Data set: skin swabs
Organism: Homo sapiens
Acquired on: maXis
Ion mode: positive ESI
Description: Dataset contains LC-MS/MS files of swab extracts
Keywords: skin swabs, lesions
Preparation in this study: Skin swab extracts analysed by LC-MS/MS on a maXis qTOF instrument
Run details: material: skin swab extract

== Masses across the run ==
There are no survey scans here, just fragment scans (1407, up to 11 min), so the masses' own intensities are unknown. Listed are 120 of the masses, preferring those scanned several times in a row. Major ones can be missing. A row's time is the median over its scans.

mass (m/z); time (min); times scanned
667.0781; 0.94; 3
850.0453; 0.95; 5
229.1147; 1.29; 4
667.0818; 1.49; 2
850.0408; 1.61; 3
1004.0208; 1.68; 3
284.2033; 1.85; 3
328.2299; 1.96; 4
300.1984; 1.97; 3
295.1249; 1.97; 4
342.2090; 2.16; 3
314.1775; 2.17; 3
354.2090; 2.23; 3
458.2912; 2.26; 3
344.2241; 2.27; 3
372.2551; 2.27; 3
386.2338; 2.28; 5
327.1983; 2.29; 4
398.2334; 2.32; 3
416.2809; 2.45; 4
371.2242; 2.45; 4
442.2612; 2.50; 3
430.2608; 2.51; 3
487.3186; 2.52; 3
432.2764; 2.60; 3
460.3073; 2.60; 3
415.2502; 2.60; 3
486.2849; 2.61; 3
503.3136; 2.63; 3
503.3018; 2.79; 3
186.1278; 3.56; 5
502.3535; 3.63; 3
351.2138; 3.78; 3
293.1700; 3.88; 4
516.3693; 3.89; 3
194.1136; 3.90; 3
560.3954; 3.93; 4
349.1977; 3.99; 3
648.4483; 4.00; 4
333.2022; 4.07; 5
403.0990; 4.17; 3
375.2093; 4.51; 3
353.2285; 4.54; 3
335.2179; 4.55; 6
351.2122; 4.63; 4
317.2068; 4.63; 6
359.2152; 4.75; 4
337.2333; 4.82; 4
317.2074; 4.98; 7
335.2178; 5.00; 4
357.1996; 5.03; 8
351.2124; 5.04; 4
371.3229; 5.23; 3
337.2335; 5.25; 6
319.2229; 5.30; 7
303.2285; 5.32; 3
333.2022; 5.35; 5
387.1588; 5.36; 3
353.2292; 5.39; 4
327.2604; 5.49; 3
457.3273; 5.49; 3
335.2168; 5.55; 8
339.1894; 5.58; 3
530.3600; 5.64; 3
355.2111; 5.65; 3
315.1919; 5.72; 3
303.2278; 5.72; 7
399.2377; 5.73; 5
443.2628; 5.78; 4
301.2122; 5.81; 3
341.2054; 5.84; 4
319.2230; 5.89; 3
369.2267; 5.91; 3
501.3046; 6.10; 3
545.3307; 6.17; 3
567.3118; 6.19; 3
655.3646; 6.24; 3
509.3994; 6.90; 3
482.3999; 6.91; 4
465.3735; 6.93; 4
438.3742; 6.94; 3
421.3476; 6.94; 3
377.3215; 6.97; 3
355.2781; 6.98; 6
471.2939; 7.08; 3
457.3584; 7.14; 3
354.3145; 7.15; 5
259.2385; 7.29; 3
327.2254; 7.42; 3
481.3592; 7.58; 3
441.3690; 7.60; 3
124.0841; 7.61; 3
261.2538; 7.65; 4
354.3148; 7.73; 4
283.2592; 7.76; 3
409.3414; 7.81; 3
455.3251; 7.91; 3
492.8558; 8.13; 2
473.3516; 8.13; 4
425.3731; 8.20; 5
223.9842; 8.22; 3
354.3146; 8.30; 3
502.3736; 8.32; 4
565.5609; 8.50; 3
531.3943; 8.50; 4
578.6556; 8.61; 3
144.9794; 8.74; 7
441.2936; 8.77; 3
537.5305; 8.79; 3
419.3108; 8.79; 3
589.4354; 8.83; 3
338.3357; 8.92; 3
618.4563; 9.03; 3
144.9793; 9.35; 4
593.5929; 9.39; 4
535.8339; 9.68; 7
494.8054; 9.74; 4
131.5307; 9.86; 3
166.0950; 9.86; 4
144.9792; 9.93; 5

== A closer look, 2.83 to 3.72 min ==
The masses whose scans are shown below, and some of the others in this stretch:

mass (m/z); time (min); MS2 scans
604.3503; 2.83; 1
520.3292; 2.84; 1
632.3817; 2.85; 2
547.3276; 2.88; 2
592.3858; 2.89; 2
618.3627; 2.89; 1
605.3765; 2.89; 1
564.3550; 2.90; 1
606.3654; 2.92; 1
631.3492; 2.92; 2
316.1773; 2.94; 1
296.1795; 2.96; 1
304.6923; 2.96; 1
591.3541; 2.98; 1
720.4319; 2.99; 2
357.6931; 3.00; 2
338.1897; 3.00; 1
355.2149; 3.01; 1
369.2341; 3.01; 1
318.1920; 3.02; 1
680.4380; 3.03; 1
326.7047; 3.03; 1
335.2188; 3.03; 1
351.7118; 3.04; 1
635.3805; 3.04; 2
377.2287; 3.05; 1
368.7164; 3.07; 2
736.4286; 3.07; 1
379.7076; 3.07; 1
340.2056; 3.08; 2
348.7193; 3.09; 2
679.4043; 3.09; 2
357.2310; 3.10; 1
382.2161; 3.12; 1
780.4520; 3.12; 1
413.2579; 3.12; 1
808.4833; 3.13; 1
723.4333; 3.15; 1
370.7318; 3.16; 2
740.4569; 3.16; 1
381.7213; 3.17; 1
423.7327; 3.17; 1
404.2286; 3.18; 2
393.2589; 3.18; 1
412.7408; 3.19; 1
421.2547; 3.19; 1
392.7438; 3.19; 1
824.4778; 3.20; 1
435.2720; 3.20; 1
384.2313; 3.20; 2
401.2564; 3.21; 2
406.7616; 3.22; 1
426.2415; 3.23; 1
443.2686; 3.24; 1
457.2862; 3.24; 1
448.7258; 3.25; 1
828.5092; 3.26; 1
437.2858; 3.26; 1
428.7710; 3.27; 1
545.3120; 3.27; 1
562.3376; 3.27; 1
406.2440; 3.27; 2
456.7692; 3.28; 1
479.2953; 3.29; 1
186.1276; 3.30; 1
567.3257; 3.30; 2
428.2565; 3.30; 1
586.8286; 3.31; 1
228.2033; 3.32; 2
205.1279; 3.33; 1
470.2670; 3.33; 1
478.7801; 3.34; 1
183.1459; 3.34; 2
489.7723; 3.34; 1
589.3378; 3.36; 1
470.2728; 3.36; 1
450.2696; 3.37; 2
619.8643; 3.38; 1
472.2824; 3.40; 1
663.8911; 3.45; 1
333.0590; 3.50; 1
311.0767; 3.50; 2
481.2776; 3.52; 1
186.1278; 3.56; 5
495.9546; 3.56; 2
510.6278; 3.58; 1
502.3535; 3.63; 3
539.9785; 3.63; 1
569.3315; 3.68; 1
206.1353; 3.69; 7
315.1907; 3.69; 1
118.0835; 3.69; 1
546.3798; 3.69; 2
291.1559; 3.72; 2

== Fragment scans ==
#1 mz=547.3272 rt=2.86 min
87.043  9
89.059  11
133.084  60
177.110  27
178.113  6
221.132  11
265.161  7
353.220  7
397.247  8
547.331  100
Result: [M+H]+ of C24H50O13; best candidate, uncertain: dodecaethylene glycol, OCCOCCOCCOCCOCCOCCOCCOCCOCCOCCOCCOCCO. A better scan would help confirm this. Confidence 0.56.
Peak assignments:
547.331 C24H51O13+ precursor
397.247 C18H37O9+
353.220 C16H33O8+
265.161 C19H21O+
221.132 C17H17+
133.084 C6H13O3+
89.059 C4H9O2+
87.043 C4H7O2+
Candidates for C24H50O13 [M+H]+, with the chance of each:
dodecaethylene glycol, OCCOCCOCCOCCOCCOCCOCCOCCOCCOCCOCCOCCO, p=0.56
OCCOCCOCCOCCOCCOCCCCOCCOCCOCCOCCOCCOO, p=0.07
COC(COCCOCCOCCOCCOCCOCCOCCOCCOCCOCCO)OC, p=0.03
not listed, p=0.34

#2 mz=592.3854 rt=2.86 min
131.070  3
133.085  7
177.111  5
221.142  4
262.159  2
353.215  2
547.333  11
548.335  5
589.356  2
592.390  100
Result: Best ion formula, uncertain: C26H58NO13+. A better scan would help confirm this. Confidence 0.81.
Peak assignments:
592.390 C26H58NO13+ precursor
547.333 C24H51O13+ loss of C2H7N
262.159 C19H20N+
177.111 C8H17O4+
133.085 C6H13O3+
131.070 C6H11O3+

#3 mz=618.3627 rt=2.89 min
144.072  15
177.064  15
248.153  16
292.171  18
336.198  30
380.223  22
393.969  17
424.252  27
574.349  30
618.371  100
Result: Ranked ion formulas (unconfirmed): C34H52NO9+ 0.14; C27H57NO12P+ 0.10.

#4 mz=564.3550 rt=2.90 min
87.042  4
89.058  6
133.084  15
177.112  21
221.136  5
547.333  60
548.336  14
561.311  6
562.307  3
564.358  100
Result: Elutes with scan 1, and the two masses fit one molecule, C24H50O13, as [M+H]+ there and [M+NH4]+ here. [M+NH4]+ of C24H50O13, probably dodecaethylene glycol, OCCOCCOCCOCCOCCOCCOCCOCCOCCOCCOCCOCCO. Confidence 0.79. Class: Organooxygen compounds.
Peak assignments:
564.358 C24H54NO13+ precursor
547.333 C24H51O13+ loss of NH3
221.136 C10H21O5+ (piece *CCOCCOCCOCCOCCO)
177.112 C8H17O4+ (piece *CCOCCOCCOCCO)
133.084 C6H13O3+ (piece *CCOCCOCCO)
89.058 C4H9O2+ (piece *CCOCCO)
Candidates for C24H50O13 [M+NH4]+, with the chance of each:
dodecaethylene glycol, OCCOCCOCCOCCOCCOCCOCCOCCOCCOCCOCCOCCO, p=0.79
not listed, p=0.21

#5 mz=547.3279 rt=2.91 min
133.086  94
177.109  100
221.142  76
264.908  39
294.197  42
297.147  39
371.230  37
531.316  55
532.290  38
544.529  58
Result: Comes out with scan 4, and the two masses fit one molecule, C24H50O13, as [M+NH4]+ there and [M+H]+ here. So this ion is probably C24H51O13+.

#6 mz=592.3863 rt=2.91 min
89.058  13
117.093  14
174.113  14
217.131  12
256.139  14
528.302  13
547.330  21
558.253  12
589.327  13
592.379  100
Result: Neutral losses: C2H7N to 547.330. Small ions: 117.093 C6H13O2+.

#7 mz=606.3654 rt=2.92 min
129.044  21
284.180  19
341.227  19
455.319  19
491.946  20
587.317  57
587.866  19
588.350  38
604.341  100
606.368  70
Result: Neutral losses: H2O to 588.350.

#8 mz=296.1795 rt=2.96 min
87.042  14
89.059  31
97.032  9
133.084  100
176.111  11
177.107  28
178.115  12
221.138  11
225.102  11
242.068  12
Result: Small ions: 89.059 C4H9O2+, 87.042 C4H7O2+. Often a marker: 89.059 (polyethylene glycol unit); isomers are possible.

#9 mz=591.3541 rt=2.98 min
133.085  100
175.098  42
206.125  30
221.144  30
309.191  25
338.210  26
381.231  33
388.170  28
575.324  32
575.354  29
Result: Best ion formula, uncertain: C26H55O14+. A better scan would help confirm this.

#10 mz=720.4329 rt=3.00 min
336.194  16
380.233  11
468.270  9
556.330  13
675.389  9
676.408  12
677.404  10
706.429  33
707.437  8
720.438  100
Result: Best ion formula, uncertain: C32H66NO16+. This ion alone may not settle the call. Confidence 0.54.
Peak assignments:
720.438 C32H66NO16+ precursor
706.429 C31H64NO16+ loss of CH2
676.408 C30H62NO15+ loss of C2H4O
556.330 C25H50NO12+
336.194 C22H26NO2+

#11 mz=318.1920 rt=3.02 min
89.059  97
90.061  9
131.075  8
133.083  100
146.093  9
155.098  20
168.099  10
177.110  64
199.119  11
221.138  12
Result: Small ions: 89.059 C4H9O2+. Often a marker: 89.059 (polyethylene glycol unit); isomers are possible.

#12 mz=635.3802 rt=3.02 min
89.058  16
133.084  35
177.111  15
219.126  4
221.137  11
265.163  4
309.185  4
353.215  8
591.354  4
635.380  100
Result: [M+H]+ of C28H58O15; best candidate, uncertain: HO-PEG14-OH, OCCOCCOCCOCCOCCOCCOCCOCCOCCOCCOCCOCCOCCOCCO. Confidence 0.64. Class: Organooxygen compounds.
Peak assignments:
635.380 C28H59O15+ precursor
591.354 C26H55O14+ loss of C2H4O
353.215 C16H33O8+
309.185 C21H25O2+
265.163 C12H25O6+
221.137 C10H21O5+
177.111 C8H17O4+
133.084 C6H13O3+
89.058 C4H9O2+
Candidates for C28H58O15 [M+H]+, with the chance of each:
HO-PEG14-OH, OCCOCCOCCOCCOCCOCCOCCOCCOCCOCCOCCOCCOCCOCCO, p=0.64
not listed, p=0.36

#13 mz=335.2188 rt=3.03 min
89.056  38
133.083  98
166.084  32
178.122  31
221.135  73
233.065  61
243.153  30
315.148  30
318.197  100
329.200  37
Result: Best ion formula, uncertain: C20H31O4+. A better scan would help confirm this. Much of the strong signal is not assigned to this ion.

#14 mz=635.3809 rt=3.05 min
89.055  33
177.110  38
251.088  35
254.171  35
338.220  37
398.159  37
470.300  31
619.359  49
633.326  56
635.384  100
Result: Composition C28H59O15+; not identified further. A better scan would help confirm this. Much of the strong signal is not assigned to this ion.

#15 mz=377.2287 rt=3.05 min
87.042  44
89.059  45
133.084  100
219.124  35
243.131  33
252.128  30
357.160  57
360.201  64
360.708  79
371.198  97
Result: Neutral losses: NH3 to 360.201. Small ions: 89.059 C4H9O2+, 87.042 C4H7O2+. Often a marker: 89.059 (polyethylene glycol unit); isomers are possible.

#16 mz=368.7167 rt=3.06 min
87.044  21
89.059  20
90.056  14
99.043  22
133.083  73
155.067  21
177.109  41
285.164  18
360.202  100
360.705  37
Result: Small ions: 90.056 C3H8NO2+, 89.059 C4H9O2+, 87.044 C4H7O2+. Often a marker: 89.059 (polyethylene glycol unit); isomers are possible.

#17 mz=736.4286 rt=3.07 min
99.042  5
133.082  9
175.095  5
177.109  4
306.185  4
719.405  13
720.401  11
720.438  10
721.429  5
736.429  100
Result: Neutral losses: NH3 to 719.405.

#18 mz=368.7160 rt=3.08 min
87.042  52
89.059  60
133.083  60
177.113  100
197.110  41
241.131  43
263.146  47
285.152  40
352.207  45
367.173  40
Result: Small ions: 89.059 C4H9O2+. Often a marker: 89.059 (polyethylene glycol unit); isomers are possible.

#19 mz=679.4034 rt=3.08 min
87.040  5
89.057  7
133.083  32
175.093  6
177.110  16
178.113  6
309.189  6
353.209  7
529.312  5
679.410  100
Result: Best ion formula, uncertain: C30H63O16+. A better scan would help confirm this.

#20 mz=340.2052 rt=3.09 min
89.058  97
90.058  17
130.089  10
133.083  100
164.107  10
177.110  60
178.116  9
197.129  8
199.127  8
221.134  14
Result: Small ions: 89.058 C4H9O2+. Often a marker: 89.058 (polyethylene glycol unit); isomers are possible.

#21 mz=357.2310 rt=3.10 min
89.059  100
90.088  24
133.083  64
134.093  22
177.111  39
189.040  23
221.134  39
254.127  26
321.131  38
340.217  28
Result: Small ions: 89.059 C4H9O2+. Often a marker: 89.059 (polyethylene glycol unit); isomers are possible.

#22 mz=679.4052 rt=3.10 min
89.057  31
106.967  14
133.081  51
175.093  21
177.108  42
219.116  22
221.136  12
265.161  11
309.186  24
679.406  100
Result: Best ion formula, uncertain: C30H63O16+. A better scan would help confirm this.

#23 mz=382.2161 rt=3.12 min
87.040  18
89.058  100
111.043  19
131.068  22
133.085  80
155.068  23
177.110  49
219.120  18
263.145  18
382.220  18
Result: Small ions: 89.058 C4H9O2+. Often a marker: 89.058 (polyethylene glycol unit); isomers are possible.

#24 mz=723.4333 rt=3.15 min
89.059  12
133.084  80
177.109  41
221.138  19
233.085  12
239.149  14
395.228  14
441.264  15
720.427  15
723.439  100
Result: Best ion formula, uncertain: C32H67O17+. A better scan would help confirm this.

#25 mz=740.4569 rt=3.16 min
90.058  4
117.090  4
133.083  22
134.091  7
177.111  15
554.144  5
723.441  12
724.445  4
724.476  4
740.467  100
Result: Best ion formula, uncertain: C32H70NO17+. A better scan would help confirm this.

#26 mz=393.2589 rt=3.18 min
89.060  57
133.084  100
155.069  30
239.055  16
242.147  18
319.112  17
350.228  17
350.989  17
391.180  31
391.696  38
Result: Small ions: 89.060 C4H9O2+. Often a marker: 89.060 (polyethylene glycol unit); isomers are possible.

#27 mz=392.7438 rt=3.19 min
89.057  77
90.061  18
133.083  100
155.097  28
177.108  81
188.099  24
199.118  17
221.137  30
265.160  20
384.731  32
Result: Not annotated.

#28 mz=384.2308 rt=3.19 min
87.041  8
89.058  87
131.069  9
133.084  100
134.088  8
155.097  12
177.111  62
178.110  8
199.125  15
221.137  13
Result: Best ion formula, uncertain: C18H35NNaO6+. This ion alone may not settle the call. Confidence 0.58.
Peak assignments:
221.137 C10H21O5+
177.111 C8H17O4+
131.069 C6H11O3+
89.058 C4H9O2+

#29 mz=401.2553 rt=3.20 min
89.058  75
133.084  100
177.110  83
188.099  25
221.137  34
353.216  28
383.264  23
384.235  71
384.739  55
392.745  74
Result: Small ions: 89.058 C4H9O2+. Often a marker: 89.058 (polyethylene glycol unit); isomers are possible.

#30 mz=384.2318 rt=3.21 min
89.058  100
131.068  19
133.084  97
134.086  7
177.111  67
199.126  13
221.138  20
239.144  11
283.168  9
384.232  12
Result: Best ion formula, uncertain: C18H35NNaO6+. This ion alone may not settle the call. Confidence 0.64.
Peak assignments:
384.232 C18H35NNaO6+ precursor
221.138 C10H21O5+
177.111 C8H17O4+
89.058 C4H9O2+

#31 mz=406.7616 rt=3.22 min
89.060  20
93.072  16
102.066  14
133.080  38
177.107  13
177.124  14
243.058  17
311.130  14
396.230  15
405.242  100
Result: Small ions: 93.072 C7H9+, 89.060 C4H9O2+. Often a marker: 89.060 (polyethylene glycol unit); isomers are possible.

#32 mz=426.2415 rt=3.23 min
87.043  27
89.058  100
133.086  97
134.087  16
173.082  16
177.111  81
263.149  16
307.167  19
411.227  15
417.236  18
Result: Small ions: 89.058 C4H9O2+, 87.043 C4H7O2+. Often a marker: 89.058 (polyethylene glycol unit); isomers are possible.

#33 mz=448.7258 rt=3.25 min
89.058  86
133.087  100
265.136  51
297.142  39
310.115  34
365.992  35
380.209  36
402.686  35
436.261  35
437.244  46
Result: Neutral losses: C2H6O to 402.686. Small ions: 89.058 C4H9O2+. Often a marker: 89.058 (polyethylene glycol unit); isomers are possible.

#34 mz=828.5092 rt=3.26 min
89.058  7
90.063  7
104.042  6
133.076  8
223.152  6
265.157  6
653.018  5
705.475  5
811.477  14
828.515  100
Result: Best ion formula, uncertain: C36H78NO19+. A better scan would help confirm this.

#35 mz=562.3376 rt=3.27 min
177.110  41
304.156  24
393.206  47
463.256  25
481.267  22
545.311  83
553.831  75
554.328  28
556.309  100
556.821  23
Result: Neutral losses: NH3 to 545.311.

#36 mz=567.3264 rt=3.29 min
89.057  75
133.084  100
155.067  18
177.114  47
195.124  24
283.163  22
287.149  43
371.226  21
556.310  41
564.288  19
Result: Unassigned.

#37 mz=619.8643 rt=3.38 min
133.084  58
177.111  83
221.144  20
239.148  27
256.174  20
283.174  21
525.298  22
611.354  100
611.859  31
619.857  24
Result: Unassigned.

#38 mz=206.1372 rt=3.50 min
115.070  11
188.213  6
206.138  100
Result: Composition C9H20NO4+; not identified further. A better scan would help confirm this.

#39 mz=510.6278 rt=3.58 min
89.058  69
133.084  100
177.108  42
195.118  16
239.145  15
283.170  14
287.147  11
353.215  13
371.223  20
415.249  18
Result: Small ions: 89.058 C4H9O2+. Often a marker: 89.058 (polyethylene glycol unit); isomers are possible.

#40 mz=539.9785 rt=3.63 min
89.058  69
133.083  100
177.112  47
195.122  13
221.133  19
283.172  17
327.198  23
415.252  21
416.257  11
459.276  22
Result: Small ions: 89.058 C4H9O2+. Often a marker: 89.058 (polyethylene glycol unit); isomers are possible.

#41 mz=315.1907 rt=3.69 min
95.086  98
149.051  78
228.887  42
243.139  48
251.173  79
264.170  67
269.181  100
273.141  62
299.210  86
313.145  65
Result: Neutral losses: C3H6 to 273.141, CH2O2 + H2O to 251.173. Small ions: 95.086 C7H11+.

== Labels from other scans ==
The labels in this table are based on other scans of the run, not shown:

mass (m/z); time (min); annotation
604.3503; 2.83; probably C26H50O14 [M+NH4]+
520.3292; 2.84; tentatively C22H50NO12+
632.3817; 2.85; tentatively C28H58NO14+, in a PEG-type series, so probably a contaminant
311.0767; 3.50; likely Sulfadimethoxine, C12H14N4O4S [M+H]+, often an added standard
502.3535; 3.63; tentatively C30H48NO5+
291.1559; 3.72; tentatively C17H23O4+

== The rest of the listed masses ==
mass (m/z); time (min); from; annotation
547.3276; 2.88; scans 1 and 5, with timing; probably [M+H]+ of the molecule that gives 564.3550 (likely dodecaethylene glycol), usually a lab contaminant
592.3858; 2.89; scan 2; tentatively C26H58NO13+, in a PEG-type series, so probably a contaminant
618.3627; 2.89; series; likely a PEG-type polymer or detergent, in a series 44.026 Da apart in neutral mass
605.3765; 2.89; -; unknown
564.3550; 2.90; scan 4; likely dodecaethylene glycol, C24H50O13 [M+NH4]+, usually a lab contaminant
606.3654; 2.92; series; likely a PEG-type polymer or detergent, in a series 44.026 Da apart in neutral mass
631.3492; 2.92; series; likely a PEG-type polymer or detergent, in a series 44.026 Da apart in neutral mass
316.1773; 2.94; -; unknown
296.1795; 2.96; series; likely a PEG-type polymer or detergent, in a series 44.026 Da apart in neutral mass
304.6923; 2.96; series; likely a PEG-type polymer or detergent, in a series 44.026 Da apart in neutral mass
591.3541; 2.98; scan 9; tentatively C26H55O14+, in a PEG-type series, so probably a contaminant
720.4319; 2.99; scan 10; tentatively C32H66NO16+, in a PEG-type series, so probably a contaminant
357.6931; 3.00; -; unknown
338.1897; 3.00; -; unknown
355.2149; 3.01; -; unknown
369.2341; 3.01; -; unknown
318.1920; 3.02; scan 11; unknown
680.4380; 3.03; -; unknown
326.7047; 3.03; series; likely a PEG-type polymer or detergent, in a series 44.026 Da apart in neutral mass
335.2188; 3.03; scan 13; tentatively C20H31O4+ (the spectrum may be mixed)
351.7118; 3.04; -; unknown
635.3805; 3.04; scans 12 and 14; tentatively HO-PEG14-OH, C28H58O15 [M+H]+, usually a lab contaminant
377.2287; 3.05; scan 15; unknown
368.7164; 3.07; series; likely a PEG-type polymer or detergent, in a series 44.026 Da apart in neutral mass
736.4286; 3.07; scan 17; unknown
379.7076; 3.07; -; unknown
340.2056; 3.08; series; likely a PEG-type polymer or detergent, in a series 44.026 Da apart in neutral mass
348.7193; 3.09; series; likely a PEG-type polymer or detergent, in a series 44.026 Da apart in neutral mass
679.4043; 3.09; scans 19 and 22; tentatively C30H63O16+, in a PEG-type series, so probably a contaminant
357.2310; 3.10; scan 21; unknown
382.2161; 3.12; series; likely a PEG-type polymer or detergent, in a series 44.026 Da apart in neutral mass
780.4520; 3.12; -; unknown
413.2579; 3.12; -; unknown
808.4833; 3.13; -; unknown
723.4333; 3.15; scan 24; tentatively C32H67O17+, in a PEG-type series, so probably a contaminant
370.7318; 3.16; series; likely a PEG-type polymer or detergent, in a series 44.026 Da apart in neutral mass
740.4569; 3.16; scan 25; tentatively C32H70NO17+
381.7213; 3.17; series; likely a PEG-type polymer or detergent, in a series 44.026 Da apart in neutral mass
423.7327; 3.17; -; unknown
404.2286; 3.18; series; likely a PEG-type polymer or detergent, in a series 44.026 Da apart in neutral mass
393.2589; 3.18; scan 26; unknown
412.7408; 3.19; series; likely a PEG-type polymer or detergent, in a series 44.026 Da apart in neutral mass
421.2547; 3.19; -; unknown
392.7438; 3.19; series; likely a PEG-type polymer or detergent, in a series 44.026 Da apart in neutral mass
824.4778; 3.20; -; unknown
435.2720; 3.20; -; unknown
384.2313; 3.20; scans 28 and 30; tentatively C18H35NNaO6+, in a PEG-type series, so probably a contaminant
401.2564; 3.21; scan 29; unknown
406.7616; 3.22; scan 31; unknown
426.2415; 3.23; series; likely a PEG-type polymer or detergent, in a series 44.026 Da apart in neutral mass
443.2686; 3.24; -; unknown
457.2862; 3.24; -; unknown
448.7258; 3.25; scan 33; unknown
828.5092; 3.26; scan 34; tentatively C36H78NO19+
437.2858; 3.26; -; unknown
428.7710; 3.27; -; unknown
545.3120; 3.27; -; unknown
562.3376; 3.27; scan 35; unknown
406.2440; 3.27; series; likely a PEG-type polymer or detergent, in a series 44.026 Da apart in neutral mass
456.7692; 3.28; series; likely a PEG-type polymer or detergent, in a series 44.026 Da apart in neutral mass
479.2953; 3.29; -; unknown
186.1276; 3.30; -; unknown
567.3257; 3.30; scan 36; unknown
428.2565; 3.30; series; likely a PEG-type polymer or detergent, in a series 44.026 Da apart in neutral mass
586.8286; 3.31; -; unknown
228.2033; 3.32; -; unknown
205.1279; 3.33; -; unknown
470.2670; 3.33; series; likely a PEG-type polymer or detergent, in a series 44.026 Da apart in neutral mass
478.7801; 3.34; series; likely a PEG-type polymer or detergent, in a series 44.026 Da apart in neutral mass
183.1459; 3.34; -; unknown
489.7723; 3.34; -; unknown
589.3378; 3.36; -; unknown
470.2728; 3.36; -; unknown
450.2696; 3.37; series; likely a PEG-type polymer or detergent, in a series 44.026 Da apart in neutral mass
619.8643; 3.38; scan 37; unknown
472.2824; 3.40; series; likely a PEG-type polymer or detergent, in a series 44.026 Da apart in neutral mass
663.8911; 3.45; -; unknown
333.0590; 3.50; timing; probably [M+Na]+ of the molecule that gives 311.0767 (likely Sulfadimethoxine), often an added standard
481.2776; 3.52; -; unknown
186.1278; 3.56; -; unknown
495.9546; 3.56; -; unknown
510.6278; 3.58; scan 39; unknown
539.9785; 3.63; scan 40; unknown
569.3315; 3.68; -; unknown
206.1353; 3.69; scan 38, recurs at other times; probably C9H20NO4+ (perhaps background, or a peak's tail)
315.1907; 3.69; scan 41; unknown
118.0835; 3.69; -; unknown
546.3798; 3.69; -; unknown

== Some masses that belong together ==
- At 2.90 min, 2 masses probably come from one molecule, likely dodecaethylene glycol (C24H50O13), usually a lab contaminant: 564.3550 [M+NH4]+ and 547.3276 [M+H]+.
- At 3.50 min, 2 masses probably come from one molecule, likely Sulfadimethoxine (C12H14N4O4S), often an added standard: 311.0767 [M+H]+ and 333.0590 [M+Na]+.